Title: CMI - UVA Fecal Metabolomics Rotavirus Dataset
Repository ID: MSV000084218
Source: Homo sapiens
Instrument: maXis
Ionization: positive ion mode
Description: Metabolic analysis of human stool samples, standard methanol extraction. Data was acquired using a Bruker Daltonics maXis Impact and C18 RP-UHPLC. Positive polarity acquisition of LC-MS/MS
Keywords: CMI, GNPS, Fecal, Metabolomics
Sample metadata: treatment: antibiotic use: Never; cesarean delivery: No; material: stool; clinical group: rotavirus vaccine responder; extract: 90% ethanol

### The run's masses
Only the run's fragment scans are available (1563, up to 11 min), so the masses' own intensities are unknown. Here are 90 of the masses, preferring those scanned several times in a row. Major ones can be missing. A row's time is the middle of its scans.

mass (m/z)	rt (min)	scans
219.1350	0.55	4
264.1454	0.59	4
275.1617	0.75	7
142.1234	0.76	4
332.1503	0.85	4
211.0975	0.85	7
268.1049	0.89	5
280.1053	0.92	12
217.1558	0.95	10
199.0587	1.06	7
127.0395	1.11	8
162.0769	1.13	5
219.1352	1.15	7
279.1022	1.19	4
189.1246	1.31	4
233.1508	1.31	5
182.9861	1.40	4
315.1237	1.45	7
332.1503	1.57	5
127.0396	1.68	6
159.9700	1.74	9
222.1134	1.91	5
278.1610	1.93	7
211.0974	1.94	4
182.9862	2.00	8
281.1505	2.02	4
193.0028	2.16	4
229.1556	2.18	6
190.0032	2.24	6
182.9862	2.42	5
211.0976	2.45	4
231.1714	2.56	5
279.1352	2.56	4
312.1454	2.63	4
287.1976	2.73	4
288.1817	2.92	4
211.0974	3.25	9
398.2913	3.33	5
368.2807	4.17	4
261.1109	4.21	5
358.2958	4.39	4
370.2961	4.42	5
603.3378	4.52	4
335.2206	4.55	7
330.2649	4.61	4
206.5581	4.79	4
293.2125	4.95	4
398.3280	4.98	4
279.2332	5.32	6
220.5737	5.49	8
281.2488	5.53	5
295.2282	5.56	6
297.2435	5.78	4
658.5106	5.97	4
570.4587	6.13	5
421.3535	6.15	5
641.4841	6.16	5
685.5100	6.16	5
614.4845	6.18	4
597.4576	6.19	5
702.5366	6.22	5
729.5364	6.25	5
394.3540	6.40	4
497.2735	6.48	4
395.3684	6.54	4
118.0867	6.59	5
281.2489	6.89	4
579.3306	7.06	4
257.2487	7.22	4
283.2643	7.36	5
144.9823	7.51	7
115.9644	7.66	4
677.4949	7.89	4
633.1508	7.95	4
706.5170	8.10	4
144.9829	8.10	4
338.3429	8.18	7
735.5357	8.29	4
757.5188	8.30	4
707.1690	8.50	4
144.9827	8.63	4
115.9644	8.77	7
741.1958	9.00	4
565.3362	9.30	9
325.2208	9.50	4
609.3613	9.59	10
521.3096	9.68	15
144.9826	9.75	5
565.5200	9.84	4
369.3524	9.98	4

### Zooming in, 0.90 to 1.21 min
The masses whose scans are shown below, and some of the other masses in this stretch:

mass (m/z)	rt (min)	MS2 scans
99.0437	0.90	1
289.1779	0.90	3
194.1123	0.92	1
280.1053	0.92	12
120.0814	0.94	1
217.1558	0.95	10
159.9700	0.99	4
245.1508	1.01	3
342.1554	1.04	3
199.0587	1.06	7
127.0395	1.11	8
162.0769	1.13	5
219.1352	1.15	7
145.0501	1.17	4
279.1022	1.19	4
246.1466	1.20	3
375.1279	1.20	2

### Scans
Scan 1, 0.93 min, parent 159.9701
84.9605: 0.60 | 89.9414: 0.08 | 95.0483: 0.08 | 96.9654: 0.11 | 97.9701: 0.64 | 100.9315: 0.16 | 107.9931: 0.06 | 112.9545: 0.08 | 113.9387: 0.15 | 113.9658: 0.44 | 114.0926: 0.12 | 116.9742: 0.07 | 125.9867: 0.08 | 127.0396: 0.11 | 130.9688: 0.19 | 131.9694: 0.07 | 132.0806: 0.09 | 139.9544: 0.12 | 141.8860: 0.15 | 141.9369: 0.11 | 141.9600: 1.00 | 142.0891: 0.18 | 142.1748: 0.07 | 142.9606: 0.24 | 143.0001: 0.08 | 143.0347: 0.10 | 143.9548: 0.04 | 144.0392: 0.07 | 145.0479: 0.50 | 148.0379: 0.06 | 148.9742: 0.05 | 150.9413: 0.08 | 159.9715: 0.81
Losses from the precursor: H2O to 141.9600, CH2O2 to 113.9658. Best ion formula, uncertain: C4H2NO4S+.

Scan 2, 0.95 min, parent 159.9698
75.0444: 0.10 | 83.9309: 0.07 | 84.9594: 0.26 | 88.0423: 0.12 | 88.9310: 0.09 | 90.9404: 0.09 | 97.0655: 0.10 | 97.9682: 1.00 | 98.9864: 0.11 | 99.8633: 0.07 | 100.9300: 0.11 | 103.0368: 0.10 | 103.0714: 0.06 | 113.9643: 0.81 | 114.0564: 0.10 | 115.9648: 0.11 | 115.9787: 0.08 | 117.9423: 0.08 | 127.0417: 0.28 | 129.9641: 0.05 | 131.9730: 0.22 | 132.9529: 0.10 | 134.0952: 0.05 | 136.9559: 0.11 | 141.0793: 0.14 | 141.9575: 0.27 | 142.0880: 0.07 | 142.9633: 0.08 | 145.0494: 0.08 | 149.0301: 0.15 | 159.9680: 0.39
Reads as inorganic or metal-containing ion.

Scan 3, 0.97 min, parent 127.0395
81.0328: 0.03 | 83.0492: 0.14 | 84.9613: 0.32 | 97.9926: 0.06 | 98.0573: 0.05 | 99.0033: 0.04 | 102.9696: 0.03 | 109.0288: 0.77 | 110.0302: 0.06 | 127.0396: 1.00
Losses from the precursor: H2O to 109.0288, CO2 to 83.0492. The ion is C6H7O3+. This scan alone may not settle the call.

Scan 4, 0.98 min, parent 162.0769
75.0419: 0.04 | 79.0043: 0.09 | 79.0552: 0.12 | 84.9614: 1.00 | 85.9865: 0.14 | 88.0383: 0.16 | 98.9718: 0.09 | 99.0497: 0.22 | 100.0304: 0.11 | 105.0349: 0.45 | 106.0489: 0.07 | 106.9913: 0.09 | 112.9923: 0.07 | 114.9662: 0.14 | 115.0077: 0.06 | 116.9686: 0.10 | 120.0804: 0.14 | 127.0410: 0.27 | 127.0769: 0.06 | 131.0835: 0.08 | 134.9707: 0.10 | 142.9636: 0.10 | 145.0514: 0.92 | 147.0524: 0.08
Losses from the precursor: NH3 to 145.0514. Best ion formula, uncertain: C6H12NO4+. This scan alone may not settle the call. Much of the strong signal is not assigned to this ion.

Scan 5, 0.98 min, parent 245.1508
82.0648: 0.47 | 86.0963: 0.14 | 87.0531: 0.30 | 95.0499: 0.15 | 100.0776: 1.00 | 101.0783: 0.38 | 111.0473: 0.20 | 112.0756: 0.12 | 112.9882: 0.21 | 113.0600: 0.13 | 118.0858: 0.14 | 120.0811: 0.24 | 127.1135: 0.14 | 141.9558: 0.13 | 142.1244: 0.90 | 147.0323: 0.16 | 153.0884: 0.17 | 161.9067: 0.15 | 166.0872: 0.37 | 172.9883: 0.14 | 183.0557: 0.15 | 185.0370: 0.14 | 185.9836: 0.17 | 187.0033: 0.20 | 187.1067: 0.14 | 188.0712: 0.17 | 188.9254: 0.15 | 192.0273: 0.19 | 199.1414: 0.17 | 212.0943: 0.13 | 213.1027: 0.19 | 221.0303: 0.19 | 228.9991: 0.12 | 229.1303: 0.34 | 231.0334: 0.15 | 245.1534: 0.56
Fragments with one fitting formula: 118.0858 C5H12NO2+, 95.0499 C6H7O+, 86.0963 C5H12N+, 82.0648 C5H8N+. No confident formula. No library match.

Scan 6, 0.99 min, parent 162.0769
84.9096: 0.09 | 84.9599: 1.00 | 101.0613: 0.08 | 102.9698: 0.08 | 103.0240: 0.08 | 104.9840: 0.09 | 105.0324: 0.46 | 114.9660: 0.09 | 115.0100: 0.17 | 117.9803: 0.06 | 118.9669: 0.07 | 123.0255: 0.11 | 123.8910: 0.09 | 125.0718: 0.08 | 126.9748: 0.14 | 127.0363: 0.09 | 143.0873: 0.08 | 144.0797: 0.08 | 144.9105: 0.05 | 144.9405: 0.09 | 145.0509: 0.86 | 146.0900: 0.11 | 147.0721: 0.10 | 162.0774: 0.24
Losses from the precursor: NH3 to 145.0509. Best ion formula, uncertain: C6H12NO4+. This scan alone may not settle the call. Much of the strong signal is not assigned to this ion.

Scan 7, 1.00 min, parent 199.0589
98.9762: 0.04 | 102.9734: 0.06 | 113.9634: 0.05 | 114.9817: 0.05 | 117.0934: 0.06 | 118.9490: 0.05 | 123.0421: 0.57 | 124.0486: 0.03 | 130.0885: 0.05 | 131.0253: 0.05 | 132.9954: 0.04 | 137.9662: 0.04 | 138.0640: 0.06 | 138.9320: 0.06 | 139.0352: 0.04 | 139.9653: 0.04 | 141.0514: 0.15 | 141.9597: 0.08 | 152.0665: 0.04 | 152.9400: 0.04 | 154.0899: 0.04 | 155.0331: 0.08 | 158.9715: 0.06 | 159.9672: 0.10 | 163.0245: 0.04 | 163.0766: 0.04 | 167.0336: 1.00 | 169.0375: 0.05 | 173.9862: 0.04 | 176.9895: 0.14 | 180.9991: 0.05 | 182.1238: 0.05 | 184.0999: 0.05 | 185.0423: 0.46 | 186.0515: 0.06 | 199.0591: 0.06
Losses from the precursor: CH4O to 167.0336. The ion is C7H12NaO5+. This scan alone may not settle the call.

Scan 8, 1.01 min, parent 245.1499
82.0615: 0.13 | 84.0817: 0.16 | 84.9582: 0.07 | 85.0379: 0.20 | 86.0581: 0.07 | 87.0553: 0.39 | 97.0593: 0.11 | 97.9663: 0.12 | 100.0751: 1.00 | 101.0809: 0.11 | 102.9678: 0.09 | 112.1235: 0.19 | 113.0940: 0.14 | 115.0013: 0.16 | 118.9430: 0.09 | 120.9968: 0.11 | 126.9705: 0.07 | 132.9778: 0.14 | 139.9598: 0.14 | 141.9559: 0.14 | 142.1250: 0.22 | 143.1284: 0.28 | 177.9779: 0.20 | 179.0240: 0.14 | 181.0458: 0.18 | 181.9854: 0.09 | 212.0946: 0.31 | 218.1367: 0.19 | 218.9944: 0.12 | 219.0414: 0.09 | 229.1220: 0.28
The ion is C11H21N2O4+. This scan alone may not settle the call.

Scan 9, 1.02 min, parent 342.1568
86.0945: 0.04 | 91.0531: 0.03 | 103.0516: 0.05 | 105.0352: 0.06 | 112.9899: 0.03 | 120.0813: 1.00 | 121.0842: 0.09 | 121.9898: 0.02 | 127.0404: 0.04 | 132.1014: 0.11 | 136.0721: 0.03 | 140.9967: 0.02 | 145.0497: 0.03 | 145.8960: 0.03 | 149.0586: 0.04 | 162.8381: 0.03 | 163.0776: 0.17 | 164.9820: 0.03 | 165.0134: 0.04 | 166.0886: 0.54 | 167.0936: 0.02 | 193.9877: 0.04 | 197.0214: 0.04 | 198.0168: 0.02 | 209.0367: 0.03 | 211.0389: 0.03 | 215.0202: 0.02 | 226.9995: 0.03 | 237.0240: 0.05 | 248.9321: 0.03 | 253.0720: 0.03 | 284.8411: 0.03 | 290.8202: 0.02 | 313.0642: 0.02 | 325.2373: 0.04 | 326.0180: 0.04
Best ion formula, uncertain: C16H24NO7+. This spectrum alone may not be enough to confirm it.

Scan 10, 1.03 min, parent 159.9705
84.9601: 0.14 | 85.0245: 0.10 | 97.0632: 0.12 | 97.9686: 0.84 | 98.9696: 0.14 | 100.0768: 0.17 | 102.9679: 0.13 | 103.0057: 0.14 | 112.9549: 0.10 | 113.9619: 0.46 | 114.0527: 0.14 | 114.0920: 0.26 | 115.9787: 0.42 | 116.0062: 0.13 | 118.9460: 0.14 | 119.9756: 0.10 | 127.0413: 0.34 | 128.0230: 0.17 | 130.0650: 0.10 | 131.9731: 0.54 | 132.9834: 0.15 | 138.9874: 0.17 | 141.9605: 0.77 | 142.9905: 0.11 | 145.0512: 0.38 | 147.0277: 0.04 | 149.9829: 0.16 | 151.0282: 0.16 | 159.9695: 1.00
Losses from the precursor: H2O to 141.9605. Best ion formula, uncertain: C4H2NO4S+. This scan alone may not settle the call.

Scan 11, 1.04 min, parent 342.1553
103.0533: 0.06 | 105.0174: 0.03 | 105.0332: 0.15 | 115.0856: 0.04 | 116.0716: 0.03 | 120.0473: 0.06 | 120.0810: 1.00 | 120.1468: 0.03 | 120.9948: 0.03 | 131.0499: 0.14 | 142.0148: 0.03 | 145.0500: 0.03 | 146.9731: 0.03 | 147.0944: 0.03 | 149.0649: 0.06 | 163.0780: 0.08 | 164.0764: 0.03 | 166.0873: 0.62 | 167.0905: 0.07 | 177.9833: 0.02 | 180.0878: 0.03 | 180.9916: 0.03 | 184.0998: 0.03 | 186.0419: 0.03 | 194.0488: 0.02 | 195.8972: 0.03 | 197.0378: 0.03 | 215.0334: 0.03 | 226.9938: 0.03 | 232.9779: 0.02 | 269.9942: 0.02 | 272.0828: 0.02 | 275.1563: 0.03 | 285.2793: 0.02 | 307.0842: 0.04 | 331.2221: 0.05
Best ion formula, uncertain: C17H20N5O3+. This spectrum alone may not be enough to confirm it.

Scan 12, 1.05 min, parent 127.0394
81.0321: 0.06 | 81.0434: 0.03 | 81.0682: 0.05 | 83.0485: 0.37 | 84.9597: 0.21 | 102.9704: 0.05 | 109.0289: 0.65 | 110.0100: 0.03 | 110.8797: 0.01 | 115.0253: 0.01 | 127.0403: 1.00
Losses from the precursor: H2O to 109.0289, CO2 to 83.0485. The ion is C6H7O3+. This scan alone may not settle the call.

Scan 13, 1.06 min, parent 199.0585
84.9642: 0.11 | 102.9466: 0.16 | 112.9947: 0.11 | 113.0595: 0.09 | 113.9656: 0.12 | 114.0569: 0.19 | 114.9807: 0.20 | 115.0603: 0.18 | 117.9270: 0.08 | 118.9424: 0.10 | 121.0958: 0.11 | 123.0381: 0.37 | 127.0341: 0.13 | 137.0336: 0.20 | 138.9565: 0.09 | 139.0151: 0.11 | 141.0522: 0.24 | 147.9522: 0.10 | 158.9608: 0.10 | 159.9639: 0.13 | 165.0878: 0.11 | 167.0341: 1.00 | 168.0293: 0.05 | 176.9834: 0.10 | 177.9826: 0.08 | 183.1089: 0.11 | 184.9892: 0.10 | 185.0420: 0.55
The ion is C7H12NaO5+. This scan alone may not settle the call. Much of the strong signal is not assigned to this ion.

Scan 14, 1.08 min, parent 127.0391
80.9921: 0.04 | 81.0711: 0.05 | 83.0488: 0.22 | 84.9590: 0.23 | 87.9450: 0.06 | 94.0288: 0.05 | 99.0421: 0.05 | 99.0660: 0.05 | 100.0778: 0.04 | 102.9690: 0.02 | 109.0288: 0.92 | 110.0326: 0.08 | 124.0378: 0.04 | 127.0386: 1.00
Losses from the precursor: H2O to 109.0288, CO2 to 83.0488. The ion is C6H7O3+. This scan alone may not settle the call.

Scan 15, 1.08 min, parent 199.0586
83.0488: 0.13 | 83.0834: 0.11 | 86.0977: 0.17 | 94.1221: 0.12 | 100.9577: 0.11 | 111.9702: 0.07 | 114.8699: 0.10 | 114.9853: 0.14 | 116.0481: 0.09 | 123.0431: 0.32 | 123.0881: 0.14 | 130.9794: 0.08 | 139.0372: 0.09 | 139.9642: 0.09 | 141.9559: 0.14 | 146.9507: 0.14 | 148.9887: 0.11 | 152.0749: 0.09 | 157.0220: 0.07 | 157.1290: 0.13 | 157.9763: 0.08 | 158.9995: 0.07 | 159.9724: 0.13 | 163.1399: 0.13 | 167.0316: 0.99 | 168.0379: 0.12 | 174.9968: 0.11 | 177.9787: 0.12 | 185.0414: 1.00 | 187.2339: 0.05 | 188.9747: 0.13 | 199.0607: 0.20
Losses from the precursor: CH4O to 167.0316. No confident formula. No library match.

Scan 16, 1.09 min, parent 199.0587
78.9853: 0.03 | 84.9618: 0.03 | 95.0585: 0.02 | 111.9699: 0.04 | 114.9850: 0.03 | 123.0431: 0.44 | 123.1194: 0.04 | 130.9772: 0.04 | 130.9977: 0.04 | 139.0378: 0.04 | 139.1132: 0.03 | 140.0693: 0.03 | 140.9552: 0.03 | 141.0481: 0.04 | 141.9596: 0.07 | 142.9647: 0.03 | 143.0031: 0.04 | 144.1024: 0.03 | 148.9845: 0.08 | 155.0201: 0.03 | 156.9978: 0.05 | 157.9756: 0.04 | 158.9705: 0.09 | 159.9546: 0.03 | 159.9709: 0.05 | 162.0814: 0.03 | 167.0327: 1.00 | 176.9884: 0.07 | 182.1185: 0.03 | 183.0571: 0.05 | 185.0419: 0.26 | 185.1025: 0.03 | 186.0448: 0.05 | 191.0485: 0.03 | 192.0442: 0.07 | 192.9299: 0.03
Losses from the precursor: CH4O to 167.0327. Likely formula C7H12O5 ([M+Na]+, ion C7H12NaO5+). This scan alone may not settle the call.

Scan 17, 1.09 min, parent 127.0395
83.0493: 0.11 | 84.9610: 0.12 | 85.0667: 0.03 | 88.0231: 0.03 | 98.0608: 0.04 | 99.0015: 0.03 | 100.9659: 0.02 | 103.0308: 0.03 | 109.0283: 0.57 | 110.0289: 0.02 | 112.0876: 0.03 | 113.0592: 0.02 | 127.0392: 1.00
Losses from the precursor: H2O to 109.0283, CO2 to 83.0493. The ion is C6H7O3+. This scan alone may not settle the call.

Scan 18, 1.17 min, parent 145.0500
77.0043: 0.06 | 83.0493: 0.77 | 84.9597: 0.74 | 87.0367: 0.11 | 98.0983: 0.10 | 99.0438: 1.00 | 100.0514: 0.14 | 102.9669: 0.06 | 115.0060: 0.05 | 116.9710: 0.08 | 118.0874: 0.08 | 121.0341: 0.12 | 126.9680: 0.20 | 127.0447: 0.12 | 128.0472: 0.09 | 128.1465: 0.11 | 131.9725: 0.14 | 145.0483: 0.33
Peaks explained: 99.0438 C5H7O2+, 83.0493 C5H7O+. The ion is C6H9O4+.

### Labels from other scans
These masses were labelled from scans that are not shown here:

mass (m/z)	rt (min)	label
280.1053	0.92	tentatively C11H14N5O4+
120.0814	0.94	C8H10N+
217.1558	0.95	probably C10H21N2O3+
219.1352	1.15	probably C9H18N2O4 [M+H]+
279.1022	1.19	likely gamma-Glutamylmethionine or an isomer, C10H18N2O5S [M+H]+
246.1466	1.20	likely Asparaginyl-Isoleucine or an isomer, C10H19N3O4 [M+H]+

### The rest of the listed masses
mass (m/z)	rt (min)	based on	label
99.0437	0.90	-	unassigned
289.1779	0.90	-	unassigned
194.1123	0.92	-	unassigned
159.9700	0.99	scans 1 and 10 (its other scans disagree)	tentatively C4H2NO4S+
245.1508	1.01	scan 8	probably C11H21N2O4+
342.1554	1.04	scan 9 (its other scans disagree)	tentatively C16H24NO7+
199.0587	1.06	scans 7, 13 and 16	probably C7H12O5 [M+Na]+
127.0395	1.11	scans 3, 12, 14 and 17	probably C6H7O3+
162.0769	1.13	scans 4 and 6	tentatively C6H12NO4+ (the spectrum may be mixed)
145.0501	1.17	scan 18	C6H9O4+
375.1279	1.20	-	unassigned